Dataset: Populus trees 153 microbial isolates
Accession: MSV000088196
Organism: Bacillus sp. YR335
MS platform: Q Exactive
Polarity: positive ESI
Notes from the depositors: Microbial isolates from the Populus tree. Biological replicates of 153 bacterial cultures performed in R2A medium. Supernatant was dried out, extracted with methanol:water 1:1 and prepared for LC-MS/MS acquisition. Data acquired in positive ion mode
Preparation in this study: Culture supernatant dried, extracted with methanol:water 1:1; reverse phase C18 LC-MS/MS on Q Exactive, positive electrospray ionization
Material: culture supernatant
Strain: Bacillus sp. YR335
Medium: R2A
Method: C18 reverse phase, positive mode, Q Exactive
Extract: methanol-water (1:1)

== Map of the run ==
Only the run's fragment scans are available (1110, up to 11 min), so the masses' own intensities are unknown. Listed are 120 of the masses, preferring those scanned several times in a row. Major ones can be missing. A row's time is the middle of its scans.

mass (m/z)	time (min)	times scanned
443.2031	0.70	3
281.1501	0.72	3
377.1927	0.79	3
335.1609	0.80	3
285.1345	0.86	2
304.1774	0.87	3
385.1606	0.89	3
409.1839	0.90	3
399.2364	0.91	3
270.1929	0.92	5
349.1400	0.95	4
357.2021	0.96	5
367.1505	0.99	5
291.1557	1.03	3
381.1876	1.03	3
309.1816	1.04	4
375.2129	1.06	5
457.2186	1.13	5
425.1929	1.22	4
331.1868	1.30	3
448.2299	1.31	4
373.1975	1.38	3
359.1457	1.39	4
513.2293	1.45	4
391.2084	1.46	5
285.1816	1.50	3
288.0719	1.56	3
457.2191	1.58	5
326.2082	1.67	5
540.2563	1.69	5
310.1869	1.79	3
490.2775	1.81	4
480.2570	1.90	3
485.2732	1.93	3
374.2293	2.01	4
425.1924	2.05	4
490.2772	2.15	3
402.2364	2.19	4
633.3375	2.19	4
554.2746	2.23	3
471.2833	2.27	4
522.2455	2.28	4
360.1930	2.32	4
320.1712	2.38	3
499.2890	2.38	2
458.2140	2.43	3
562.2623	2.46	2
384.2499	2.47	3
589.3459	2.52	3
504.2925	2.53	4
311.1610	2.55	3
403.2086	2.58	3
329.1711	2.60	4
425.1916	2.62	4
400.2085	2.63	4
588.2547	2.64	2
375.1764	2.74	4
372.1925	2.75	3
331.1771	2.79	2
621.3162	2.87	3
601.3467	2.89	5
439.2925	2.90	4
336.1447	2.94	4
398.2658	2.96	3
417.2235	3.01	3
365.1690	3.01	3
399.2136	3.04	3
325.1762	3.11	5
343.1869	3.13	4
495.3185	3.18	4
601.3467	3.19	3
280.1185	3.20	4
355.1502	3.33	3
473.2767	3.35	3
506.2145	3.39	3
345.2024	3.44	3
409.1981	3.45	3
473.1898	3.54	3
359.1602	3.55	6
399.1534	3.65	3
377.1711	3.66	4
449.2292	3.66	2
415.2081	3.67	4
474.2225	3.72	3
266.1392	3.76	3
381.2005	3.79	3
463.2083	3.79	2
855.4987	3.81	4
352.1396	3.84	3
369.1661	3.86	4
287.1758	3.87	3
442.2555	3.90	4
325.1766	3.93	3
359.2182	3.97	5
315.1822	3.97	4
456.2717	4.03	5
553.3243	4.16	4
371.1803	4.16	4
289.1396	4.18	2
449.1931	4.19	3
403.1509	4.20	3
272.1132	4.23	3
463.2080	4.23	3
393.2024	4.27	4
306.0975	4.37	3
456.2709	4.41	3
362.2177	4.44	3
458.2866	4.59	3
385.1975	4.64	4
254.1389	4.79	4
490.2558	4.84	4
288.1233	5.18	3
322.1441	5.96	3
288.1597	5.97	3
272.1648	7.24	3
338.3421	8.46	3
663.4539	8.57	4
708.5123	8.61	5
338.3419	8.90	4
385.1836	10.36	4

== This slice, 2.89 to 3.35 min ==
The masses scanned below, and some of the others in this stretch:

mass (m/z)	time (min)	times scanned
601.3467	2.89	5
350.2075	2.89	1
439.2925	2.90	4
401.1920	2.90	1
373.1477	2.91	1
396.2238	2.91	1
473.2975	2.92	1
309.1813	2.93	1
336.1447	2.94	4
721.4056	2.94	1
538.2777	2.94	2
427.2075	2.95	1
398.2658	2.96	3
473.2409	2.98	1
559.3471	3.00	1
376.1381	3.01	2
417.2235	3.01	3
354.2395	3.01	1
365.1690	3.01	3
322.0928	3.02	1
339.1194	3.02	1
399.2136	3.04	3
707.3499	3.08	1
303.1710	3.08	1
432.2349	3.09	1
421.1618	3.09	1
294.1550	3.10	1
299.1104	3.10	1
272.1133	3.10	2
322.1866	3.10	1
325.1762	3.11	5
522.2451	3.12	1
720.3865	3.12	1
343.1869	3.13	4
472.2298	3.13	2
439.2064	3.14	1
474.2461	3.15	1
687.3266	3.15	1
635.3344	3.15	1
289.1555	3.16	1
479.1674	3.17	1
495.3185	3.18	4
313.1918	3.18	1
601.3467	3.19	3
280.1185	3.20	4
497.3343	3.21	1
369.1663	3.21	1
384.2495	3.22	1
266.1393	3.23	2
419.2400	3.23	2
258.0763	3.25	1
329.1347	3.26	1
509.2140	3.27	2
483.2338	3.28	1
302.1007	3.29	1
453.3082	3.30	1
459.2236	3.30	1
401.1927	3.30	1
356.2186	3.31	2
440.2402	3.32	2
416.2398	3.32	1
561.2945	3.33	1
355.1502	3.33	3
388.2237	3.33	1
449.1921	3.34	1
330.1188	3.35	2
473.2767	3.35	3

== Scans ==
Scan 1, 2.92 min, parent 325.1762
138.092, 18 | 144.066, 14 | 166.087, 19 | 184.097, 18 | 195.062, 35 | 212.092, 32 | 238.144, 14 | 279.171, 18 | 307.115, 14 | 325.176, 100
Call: Composition C16H25N2O5+; not identified further. Another ion of the same compound would help confirm this. Estimated probability 0.97.
Peak assignments:
- 138.092: C8H12NO+
- 144.066: C6H10NO3+
- 166.087: C9H12NO2+
- 184.097: C9H14NO3+
- 212.092: C10H14NO4+
- 238.144: C13H20NO3+ (C3H5NO2 lost)
- 279.171: C15H23N2O3+ (CH2O2 lost)
- 325.176: precursor

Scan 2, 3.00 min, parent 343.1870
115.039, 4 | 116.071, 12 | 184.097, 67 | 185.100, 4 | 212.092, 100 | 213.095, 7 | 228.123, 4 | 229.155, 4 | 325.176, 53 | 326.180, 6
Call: C16H27N2O6+; most likely C16H26N2O6 as [M+H]+. No structure assigned. Estimated probability 0.99.
Peak assignments:
- 116.071: C5H10NO2+
- 184.097: C9H14NO3+
- 212.092: C10H14NO4+
- 229.155: C11H21N2O3+
- 325.176: C16H25N2O5+ (H2O lost)
Possible structures for C16H26N2O6 [M+H]+ (probability):
- CCC(C)C(NC(=O)C1CCCN1C(=O)CCCC(=O)O)C(=O)O (in silico): 0.07
- CC(C)CC(NC(=O)C1CCCN1C(=O)CCCC(=O)O)C(=O)O (in silico): 0.05
- none of these: 0.88

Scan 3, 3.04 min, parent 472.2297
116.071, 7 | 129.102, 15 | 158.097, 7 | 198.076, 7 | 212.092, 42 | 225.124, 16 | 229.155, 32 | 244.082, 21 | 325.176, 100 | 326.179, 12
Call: C21H34N3O9+; most likely C21H33N3O9 as [M+H]+. No structure assigned. Estimated probability 0.86.
Peak assignments:
- 116.071: C5H10NO2+
- 129.102: C6H13N2O+
- 158.097: C11H12N+
- 198.076: C9H12NO4+
- 212.092: C10H14NO4+
- 225.124: C11H17N2O3+
- 229.155: C11H21N2O3+
- 244.082: C10H14NO6+
- 325.176: C16H25N2O5+

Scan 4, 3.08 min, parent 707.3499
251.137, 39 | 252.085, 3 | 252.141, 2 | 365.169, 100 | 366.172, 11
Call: Elutes with scan 2, and the two masses fit one molecule, C16H26N2O6, as [M+H]+ there and [2M+Na]+ here. So this ion is probably C32H52N4NaO12+.
Peak assignments:
- 251.137: C11H20N2NaO3+
- 365.169: C16H26N2NaO6+

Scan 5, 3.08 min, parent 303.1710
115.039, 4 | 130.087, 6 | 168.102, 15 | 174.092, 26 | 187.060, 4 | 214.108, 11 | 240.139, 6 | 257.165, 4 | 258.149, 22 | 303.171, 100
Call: Tentative composition C17H23N2O3+. Estimated probability 0.57.
Peak assignments:
- 115.039: C5H7O3+
- 130.087: C6H12NO2+
- 168.102: C9H14NO2+
- 174.092: C11H12NO+
- 240.139: C16H18NO+ (CH5NO2 lost)
- 257.165: C16H21N2O+ (CH2O2 lost)
- 258.149: C16H20NO2+ (CH3NO lost)
- 303.171: precursor

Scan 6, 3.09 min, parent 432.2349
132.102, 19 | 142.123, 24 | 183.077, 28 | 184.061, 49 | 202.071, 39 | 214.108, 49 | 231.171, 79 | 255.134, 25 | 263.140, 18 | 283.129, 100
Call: C19H34N3O8+; most likely C19H33N3O8 as [M+H]+. No structure assigned. Estimated probability 0.86.
Peak assignments:
- 132.102: C6H14NO2+
- 142.123: C8H16NO+
- 183.077: C8H11N2O3+
- 184.061: C8H10NO4+
- 202.071: C8H12NO5+
- 214.108: C10H16NO4+
- 231.171: C11H23N2O3+
- 255.134: C12H19N2O4+
- 283.129: C13H19N2O5+

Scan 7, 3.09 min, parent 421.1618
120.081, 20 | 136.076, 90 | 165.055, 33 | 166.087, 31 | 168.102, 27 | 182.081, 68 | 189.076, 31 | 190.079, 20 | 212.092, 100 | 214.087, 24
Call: Tentative composition C20H25N2O8+. Estimated probability 0.70.
Peak assignments:
- 136.076: C8H10NO+
- 165.055: C9H9O3+
- 166.087: C9H12NO2+
- 168.102: C9H14NO2+
- 182.081: C9H12NO3+
- 189.076: C8H13O5+
- 212.092: C10H14NO4+
- 214.087: C13H12NO2+

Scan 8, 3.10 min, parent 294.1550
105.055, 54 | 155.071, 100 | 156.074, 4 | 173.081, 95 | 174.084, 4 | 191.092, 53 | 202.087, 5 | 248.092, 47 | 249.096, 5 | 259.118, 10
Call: C12H24NO7+; most likely C12H20O7 as [M+NH4]+. No structure assigned. Estimated probability 0.98.
Peak assignments:
- 105.055: C4H9O3+
- 155.071: C8H11O3+
- 173.081: C8H13O4+
- 191.092: C8H15O5+
- 259.118: C12H19O6+ (H2O + NH3 lost)
Possible structures for C12H20O7 [M+NH4]+ (probability):
- 3R-[3R-(3R-Hydroxybutyryloxy)-butyryloxy)buteric acid, CC(O)CC(=O)OC(C)CC(=O)OC(C)CC(=O)O: 0.43
- 2-[3-(4-hydroxybutanoyloxy)butanoyloxy]butanoic acid, CCC(OC(=O)CC(C)OC(=O)CCCO)C(=O)O: 0.05
- none of these: 0.52

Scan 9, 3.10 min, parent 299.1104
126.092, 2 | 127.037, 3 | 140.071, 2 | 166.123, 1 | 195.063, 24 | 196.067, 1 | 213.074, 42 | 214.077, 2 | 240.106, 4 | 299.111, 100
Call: Elutes with scan 8, and together they fit one molecule, C12H20O7, as [M+NH4]+ there and [M+Na]+ here. [M+Na]+ of C12H20O7; best candidate, uncertain: 3R-[3R-(3R-Hydroxybutyryloxy)-butyryloxy)buteric acid, CC(O)CC(=O)OC(C)CC(=O)OC(C)CC(=O)O. Estimated probability 0.70.
Peak assignments:
- 127.037: C4H8NaO3+
- 195.063: C8H12NaO4+
- 213.074: C8H14NaO5+ (C4H6O2 lost)
- 299.111: precursor
Possible structures for C12H20O7 [M+Na]+ (probability):
- 3R-[3R-(3R-Hydroxybutyryloxy)-butyryloxy)buteric acid, CC(O)CC(=O)OC(C)CC(=O)OC(C)CC(=O)O: 0.70
- none of these: 0.30

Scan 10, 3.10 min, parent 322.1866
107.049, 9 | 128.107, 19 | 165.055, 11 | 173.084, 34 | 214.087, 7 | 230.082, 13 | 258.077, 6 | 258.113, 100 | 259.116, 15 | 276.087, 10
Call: Small ions: 128.107 C7H14NO+, 107.049 C7H7O+.

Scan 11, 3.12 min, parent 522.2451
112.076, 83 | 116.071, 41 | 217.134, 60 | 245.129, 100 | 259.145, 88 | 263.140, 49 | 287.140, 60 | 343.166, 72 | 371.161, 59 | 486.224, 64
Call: C25H36N3O9+; most likely C25H35N3O9 as [M+H]+. No structure assigned. Estimated probability 0.89.
Peak assignments:
- 112.076: C6H10NO+
- 116.071: C5H10NO2+
- 217.134: C13H17N2O+
- 245.129: C14H17N2O2+
- 259.145: C15H19N2O2+
- 263.140: C14H19N2O3+
- 287.140: C16H19N2O3+
- 343.166: C19H23N2O4+
- 371.161: C20H23N2O5+
- 486.224: C25H32N3O7+ (2 H2O lost)
Possible structures for C25H35N3O9 [M+H]+ (probability):
- O=C(CN1CCCC1C(=O)NC(Cc1ccccc1)C(=O)N1CCCC1C(=O)O)C(O)C(O)C(O)CO (in silico): 0.16
- none of these: 0.84

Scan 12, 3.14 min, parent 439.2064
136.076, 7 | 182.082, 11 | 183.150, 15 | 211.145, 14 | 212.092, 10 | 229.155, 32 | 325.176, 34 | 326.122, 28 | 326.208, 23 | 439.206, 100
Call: Small ions: 136.076 C8H10NO+. Possible markers: 136.076 (tyrosine immonium).

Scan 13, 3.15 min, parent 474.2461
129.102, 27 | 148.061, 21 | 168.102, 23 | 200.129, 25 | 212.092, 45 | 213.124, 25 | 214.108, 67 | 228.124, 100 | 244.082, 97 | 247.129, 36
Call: C21H36N3O9+; most likely C21H35N3O9 as [M+H]+. No structure assigned. Estimated probability 0.90.
Peak assignments:
- 129.102: C6H13N2O+
- 148.061: C5H10NO4+
- 168.102: C9H14NO2+
- 200.129: C10H18NO3+
- 212.092: C10H14NO4+
- 213.124: C10H17N2O3+
- 214.108: C10H16NO4+
- 228.124: C11H18NO4+
- 244.082: C10H14NO6+
- 247.129: C10H19N2O5+

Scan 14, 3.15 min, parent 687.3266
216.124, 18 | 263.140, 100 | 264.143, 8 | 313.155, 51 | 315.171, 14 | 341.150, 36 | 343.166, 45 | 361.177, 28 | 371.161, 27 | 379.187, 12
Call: C34H47N4O11+; most likely C34H46N4O11 as [M+H]+. No structure assigned. Estimated probability 0.87. Likely class: Carboxylic acids and derivatives.
Peak assignments:
- 216.124: C10H18NO4+
- 263.140: C14H19N2O3+
- 313.155: C18H21N2O3+
- 315.171: C18H23N2O3+
- 341.150: C19H21N2O4+
- 343.166: C19H23N2O4+
- 361.177: C19H25N2O5+
- 371.161: C20H23N2O5+
- 379.187: C19H27N2O6+

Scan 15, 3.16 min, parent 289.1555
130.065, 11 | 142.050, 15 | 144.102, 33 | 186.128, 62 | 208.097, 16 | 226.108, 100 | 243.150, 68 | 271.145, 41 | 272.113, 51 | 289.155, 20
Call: C16H21N2O3+; most likely C16H20N2O3 as [M+H]+. No structure assigned. Estimated probability 0.97. Likely class: Carboxylic acids and derivatives.
Peak assignments:
- 130.065: C9H8N+
- 142.050: C6H8NO3+
- 144.102: C7H14NO2+
- 186.128: C13H16N+
- 208.097: C11H14NO3+ (C5H7N lost)
- 243.150: C15H19N2O+ (CH2O2 lost)
- 271.145: C16H19N2O2+ (H2O lost)
- 289.155: precursor

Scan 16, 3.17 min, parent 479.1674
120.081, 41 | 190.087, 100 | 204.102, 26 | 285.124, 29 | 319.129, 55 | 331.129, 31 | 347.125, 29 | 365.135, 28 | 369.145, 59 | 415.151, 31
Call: Neutral losses: CH2O2 + H2O to 415.151, C5H8O4 to 347.125. Candidate ion formulas, none certain: C22H27N2O10+ 0.55; C23H31N2O5S2+ 0.28. The first would be C22H26N2O10 as [M+H]+. Under C22H27N2O10+: fragment formulas: 415.151 C21H23N2O7+, 369.145 C20H21N2O5+, 365.135 C17H21N2O7+, 347.125 C17H19N2O6+, 331.129 C17H19N2O5+, 319.129 C16H19N2O5+, 285.124 C16H17N2O3+, 204.102 C12H14NO2+, 190.087 C11H12NO2+.

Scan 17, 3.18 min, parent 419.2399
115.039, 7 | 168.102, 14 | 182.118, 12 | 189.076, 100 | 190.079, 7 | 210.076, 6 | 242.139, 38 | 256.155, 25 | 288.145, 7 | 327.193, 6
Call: Tentative composition C19H35N2O8+. Estimated probability 0.65.
Peak assignments:
- 115.039: C5H7O3+
- 168.102: C9H14NO2+
- 182.118: C10H16NO2+
- 189.076: C8H13O5+
- 210.076: C10H12NO4+
- 242.139: C12H20NO4+
- 256.155: C13H22NO4+
- 288.145: C13H22NO6+

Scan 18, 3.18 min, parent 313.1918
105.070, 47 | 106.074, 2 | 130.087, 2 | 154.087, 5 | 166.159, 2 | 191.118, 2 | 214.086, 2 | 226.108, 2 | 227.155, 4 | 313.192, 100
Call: Small ions: 154.087 C8H12NO2+, 105.070 C8H9+. Candidate ion formulas, none certain: C19H25N2O2+ 0.18.

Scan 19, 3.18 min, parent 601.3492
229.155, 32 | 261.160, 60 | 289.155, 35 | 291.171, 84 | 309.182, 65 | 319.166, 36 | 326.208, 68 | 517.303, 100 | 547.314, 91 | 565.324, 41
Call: Candidate ion formulas, none certain: C33H49N2O8+ 0.84. The first would be C33H48N2O8 as [M+H]+. Under C33H49N2O8+: peaks explained: 319.166 C17H23N2O4+, 309.182 C16H25N2O4+, 291.171 C16H23N2O3+, 289.155 C16H21N2O3+, 261.160 C15H21N2O2+, 229.155 C11H21N2O3+.

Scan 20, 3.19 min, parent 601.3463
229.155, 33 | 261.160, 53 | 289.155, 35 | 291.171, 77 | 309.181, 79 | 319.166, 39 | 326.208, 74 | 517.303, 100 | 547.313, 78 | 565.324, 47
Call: C28H49N4O10+; most likely C28H48N4O10 as [M+H]+. No structure assigned. Estimated probability 0.72.
Peak assignments:
- 229.155: C11H21N2O3+
- 261.160: C15H21N2O2+
- 289.155: C16H21N2O3+
- 291.171: C16H23N2O3+
- 309.181: C16H25N2O4+
- 319.166: C17H23N2O4+
- 326.208: C16H28N3O4+
- 547.313: C28H43N4O7+ (3 H2O lost)
- 565.324: C28H45N4O8+ (2 H2O lost)

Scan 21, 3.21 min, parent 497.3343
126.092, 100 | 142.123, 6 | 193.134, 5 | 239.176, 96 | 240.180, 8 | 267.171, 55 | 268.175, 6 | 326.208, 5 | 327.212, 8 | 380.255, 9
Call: Small ions: 142.123 C8H16NO+, 126.092 C7H12NO+. Candidate ion formulas, none certain: C25H45N4O6+ 0.10; C23H50N2O7P+ 0.09.

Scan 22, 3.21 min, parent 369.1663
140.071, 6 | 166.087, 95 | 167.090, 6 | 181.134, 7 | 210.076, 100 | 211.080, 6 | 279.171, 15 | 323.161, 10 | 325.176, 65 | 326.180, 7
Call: C17H25N2O7+; most likely C17H24N2O7 as [M+H]+. No structure assigned. Estimated probability 0.86. Likely class: Carboxylic acids and derivatives.
Peak assignments:
- 140.071: C7H10NO2+
- 166.087: C9H12NO2+
- 181.134: C10H17N2O+
- 210.076: C10H12NO4+
- 279.171: C15H23N2O3+ (C2H2O4 lost)
- 323.161: C16H23N2O5+ (CH2O2 lost)
- 325.176: C16H25N2O5+ (CO2 lost)

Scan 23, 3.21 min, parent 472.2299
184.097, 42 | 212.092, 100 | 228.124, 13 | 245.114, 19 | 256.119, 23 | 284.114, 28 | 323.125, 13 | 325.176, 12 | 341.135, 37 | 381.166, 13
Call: C21H34N3O9+; most likely C21H33N3O9 as [M+H]+. No structure assigned. A better scan would help confirm this. Estimated probability 0.90.
Peak assignments:
- 184.097: C9H14NO3+
- 212.092: C10H14NO4+
- 228.124: C11H18NO4+
- 245.114: C10H17N2O5+
- 256.119: C12H18NO5+
- 284.114: C13H18NO6+
- 323.125: C15H19N2O6+
- 325.176: C16H25N2O5+
- 341.135: C15H21N2O7+
- 381.166: C18H25N2O7+ (C3H9NO2 lost)

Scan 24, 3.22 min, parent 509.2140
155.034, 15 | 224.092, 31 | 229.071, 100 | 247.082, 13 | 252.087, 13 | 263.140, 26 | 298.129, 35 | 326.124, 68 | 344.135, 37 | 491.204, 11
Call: Tentative composition C25H29N6O6+. Estimated probability 0.56.
Peak assignments:
- 155.034: C7H7O4+
- 224.092: C11H14NO4+
- 229.071: C10H13O6+
- 252.087: C12H14NO5+
- 263.140: C14H19N2O3+
- 326.124: C16H16N5O3+
- 344.135: C16H18N5O4+
- 491.204: C25H27N6O5+ (H2O lost)

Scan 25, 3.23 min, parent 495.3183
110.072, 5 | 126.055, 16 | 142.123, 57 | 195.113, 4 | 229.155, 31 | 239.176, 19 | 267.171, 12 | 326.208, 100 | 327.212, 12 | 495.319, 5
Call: C25H43N4O6+; most likely C25H42N4O6 as [M+H]+. No structure assigned. Estimated probability 0.94. Likely class: Polypeptides.
Peak assignments:
- 110.072: C5H8N3+
- 126.055: C6H8NO2+
- 142.123: C8H16NO+
- 195.113: C10H15N2O2+
- 229.155: C11H21N2O3+
- 239.176: C13H23N2O2+
- 267.171: C14H23N2O3+
- 326.208: C16H28N3O4+
- 495.319: precursor

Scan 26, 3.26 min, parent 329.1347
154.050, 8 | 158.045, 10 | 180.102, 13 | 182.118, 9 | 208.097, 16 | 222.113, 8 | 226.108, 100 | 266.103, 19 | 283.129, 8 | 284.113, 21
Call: C14H21N2O7+; most likely C14H20N2O7 as [M+H]+. No structure assigned. Estimated probability 0.95. Likely class: Carboxylic acids and derivatives.
Peak assignments:
- 154.050: C7H8NO3+
- 158.045: C6H8NO4+
- 180.102: C10H14NO2+
- 182.118: C10H16NO2+
- 208.097: C11H14NO3+
- 222.113: C12H16NO3+
- 226.108: C11H16NO4+
- 266.103: C13H16NO5+ (CH5NO2 lost)
- 283.129: C13H19N2O5+ (CH2O2 lost)
- 284.113: C13H18NO6+ (CH3NO lost)

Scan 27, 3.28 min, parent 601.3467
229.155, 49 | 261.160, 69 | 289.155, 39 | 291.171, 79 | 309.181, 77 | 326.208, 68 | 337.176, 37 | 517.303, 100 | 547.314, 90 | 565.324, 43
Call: C28H49N4O10+; most likely C28H48N4O10 as [M+H]+. No structure assigned. Estimated probability 0.72.
Peak assignments:
- 229.155: C11H21N2O3+
- 261.160: C15H21N2O2+
- 289.155: C16H21N2O3+
- 291.171: C16H23N2O3+
- 309.181: C16H25N2O4+
- 326.208: C16H28N3O4+
- 337.176: C17H25N2O5+
- 547.314: C28H43N4O7+ (3 H2O lost)
- 565.324: C28H45N4O8+ (2 H2O lost)

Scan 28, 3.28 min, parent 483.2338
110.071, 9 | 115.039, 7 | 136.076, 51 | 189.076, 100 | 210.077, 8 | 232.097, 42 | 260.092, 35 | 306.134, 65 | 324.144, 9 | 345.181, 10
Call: C23H35N2O9+; most likely C23H34N2O9 as [M+H]+. No structure assigned. Estimated probability 0.85.
Peak assignments:
- 115.039: C5H7O3+
- 136.076: C8H10NO+
- 189.076: C8H13O5+
- 210.077: C10H12NO4+
- 232.097: C13H14NO3+
- 260.092: C14H14NO4+
- 306.134: C16H20NO5+
- 324.144: C16H22NO6+
- 345.181: C19H25N2O4+

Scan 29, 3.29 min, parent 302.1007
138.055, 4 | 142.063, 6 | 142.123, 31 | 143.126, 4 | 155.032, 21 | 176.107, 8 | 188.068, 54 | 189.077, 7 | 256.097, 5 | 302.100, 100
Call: C14H17NNaO5+; most likely C14H17NO5 as [M+Na]+. No structure assigned. Estimated probability 0.91. Likely class: Carboxylic acids and derivatives.
Peak assignments:
- 138.055: C7H8NO2+
- 142.063: C8H9NNa+
- 155.032: C5H8NaO4+
- 176.107: C11H14NO+
- 188.068: C9H11NNaO2+
- 189.077: C8H13O5+
- 302.100: precursor
Possible structures for C14H17NO5 [M+Na]+ (probability):
- 5-[[(1S)-1-carboxy-2-phenylethyl]amino]-5-oxopentanoic acid, O=C(O)CCCC(=O)NC(Cc1ccccc1)C(=O)O: 0.17
- none of these: 0.83

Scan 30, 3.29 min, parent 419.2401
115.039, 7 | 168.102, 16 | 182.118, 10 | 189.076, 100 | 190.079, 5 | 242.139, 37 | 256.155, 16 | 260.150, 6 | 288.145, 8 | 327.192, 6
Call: Tentative composition C19H35N2O8+. Estimated probability 0.65.
Peak assignments:
- 115.039: C5H7O3+
- 168.102: C9H14NO2+
- 182.118: C10H16NO2+
- 189.076: C8H13O5+
- 242.139: C12H20NO4+
- 256.155: C13H22NO4+
- 260.150: C12H22NO5+
- 288.145: C13H22NO6+
- 327.192: C16H27N2O5+ (C3H8O3 lost)

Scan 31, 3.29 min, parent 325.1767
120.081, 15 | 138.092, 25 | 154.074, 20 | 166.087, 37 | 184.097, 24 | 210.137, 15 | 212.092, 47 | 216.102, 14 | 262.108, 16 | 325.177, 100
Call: This mass peaks at the same time as that of scan 2, and the two masses fit one molecule, C16H26N2O6, as [M+H]+ there and [M+H-H2O]+ here. So this ion is probably C16H25N2O5+.
Peak assignments:
- 138.092: C8H12NO+
- 154.074: C7H10N2O2+•
- 166.087: C9H12NO2+
- 184.097: C9H14NO3+
- 210.137: C11H18N2O2+•
- 212.092: C10H14NO4+
- 216.102: C13H14NO2+
- 262.108: C14H16NO4+
- 325.177: precursor

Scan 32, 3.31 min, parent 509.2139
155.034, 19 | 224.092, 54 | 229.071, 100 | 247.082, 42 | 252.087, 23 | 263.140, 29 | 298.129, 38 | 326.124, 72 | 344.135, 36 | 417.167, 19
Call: Tentative composition C25H29N6O6+. Estimated probability 0.56.
Peak assignments:
- 155.034: C7H7O4+
- 224.092: C11H14NO4+
- 229.071: C10H13O6+
- 247.082: C11H11N4O3+
- 263.140: C14H19N2O3+
- 326.124: C16H16N5O3+
- 344.135: C16H18N5O4+
- 417.167: C22H21N6O3+ (C3H8O3 lost)

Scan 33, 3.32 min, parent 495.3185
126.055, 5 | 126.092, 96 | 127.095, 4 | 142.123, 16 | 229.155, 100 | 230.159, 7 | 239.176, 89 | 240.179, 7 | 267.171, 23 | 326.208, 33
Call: C25H43N4O6+; most likely C25H42N4O6 as [M+H]+. No structure assigned. A better scan would help confirm this. Estimated probability 0.83.
Peak assignments:
- 126.055: C6H8NO2+
- 126.092: C7H12NO+
- 142.123: C8H16NO+
- 229.155: C11H21N2O3+
- 239.176: C13H23N2O2+
- 267.171: C14H23N2O3+
- 326.208: C16H28N3O4+

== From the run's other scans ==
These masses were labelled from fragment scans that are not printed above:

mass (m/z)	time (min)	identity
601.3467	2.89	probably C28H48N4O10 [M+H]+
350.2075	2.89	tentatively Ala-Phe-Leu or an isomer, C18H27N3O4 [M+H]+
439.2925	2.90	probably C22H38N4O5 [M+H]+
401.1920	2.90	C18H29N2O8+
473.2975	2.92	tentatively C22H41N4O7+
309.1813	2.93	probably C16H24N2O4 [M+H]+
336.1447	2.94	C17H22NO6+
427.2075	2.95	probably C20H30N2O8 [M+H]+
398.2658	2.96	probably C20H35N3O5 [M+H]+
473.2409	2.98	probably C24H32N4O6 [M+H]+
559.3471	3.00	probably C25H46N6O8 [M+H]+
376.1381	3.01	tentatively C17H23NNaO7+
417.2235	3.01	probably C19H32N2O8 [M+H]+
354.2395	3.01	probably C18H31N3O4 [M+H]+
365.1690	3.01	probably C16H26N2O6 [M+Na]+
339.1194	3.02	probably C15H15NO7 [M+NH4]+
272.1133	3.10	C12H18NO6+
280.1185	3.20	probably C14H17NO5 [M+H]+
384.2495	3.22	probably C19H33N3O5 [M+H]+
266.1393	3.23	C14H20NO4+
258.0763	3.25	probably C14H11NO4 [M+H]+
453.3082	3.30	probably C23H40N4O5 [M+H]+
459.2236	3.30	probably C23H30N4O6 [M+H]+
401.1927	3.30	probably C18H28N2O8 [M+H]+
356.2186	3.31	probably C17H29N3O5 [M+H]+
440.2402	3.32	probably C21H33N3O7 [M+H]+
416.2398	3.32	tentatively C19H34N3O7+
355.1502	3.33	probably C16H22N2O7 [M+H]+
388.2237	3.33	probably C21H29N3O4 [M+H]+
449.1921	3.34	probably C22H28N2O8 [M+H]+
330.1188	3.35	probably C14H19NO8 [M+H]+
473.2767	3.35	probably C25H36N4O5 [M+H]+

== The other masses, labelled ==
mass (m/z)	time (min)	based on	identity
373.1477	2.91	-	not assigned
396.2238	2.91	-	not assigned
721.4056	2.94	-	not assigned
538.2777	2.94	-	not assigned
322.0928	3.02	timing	probably [M+H]+ of the molecule that gives 339.1194 (C15H15NO7)
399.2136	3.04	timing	probably [M+H-H2O]+ of the molecule that gives 417.2235 (C19H32N2O8)
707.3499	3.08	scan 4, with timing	probably [2M+Na]+ of the molecule that gives 343.1869 (C16H26N2O6)
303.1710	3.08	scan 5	tentatively C17H23N2O3+
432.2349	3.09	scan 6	probably C19H33N3O8 [M+H]+
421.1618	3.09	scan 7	tentatively C20H25N2O8+
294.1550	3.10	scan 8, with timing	probably [M+NH4]+ of the molecule that gives 299.1104 (C12H20O7)
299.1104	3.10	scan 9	tentatively 3R-[3R-(3R-Hydroxybutyryloxy)-butyryloxy)buteric acid, C12H20O7 [M+Na]+
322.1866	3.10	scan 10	not assigned
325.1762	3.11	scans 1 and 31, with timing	probably [M+H-H2O]+ of the molecule that gives 343.1869 (C16H26N2O6)
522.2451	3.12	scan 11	probably C25H35N3O9 [M+H]+
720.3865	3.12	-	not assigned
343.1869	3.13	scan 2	probably C16H26N2O6 [M+H]+
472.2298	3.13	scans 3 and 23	probably C21H33N3O9 [M+H]+
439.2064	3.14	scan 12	not assigned
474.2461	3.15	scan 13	probably C21H35N3O9 [M+H]+
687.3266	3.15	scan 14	probably C34H46N4O11 [M+H]+
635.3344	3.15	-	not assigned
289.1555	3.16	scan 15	probably C16H20N2O3 [M+H]+
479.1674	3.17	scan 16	not assigned
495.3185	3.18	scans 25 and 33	probably C25H42N4O6 [M+H]+
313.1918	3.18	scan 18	not assigned
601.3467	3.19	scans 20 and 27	probably C28H48N4O10 [M+H]+
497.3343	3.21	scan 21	not assigned
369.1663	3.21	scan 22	probably C17H24N2O7 [M+H]+
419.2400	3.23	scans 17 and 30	tentatively C19H35N2O8+
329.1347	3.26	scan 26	probably C14H20N2O7 [M+H]+
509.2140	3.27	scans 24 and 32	tentatively C25H29N6O6+
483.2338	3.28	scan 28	probably C23H34N2O9 [M+H]+
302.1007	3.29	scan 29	probably C14H17NO5 [M+Na]+
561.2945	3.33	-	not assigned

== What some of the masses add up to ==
- At 3.01 min, 2 masses probably come from one molecule, C19H32N2O8: 417.2235 [M+H]+ and 399.2136 [M+H-H2O]+.
- At 3.02 min, 2 masses probably come from one molecule, C15H15NO7: 339.1194 [M+NH4]+ and 322.0928 [M+H]+.
- At 3.10 min, 2 masses probably come from one molecule, tentatively 3R-[3R-(3R-Hydroxybutyryloxy)-butyryloxy)buteric acid (C12H20O7): 299.1104 [M+Na]+ and 294.1550 [M+NH4]+.
- At 3.13 min, 3 masses probably come from one molecule, C16H26N2O6: 343.1869 [M+H]+, 325.1762 [M+H-H2O]+ and 707.3499 [2M+Na]+.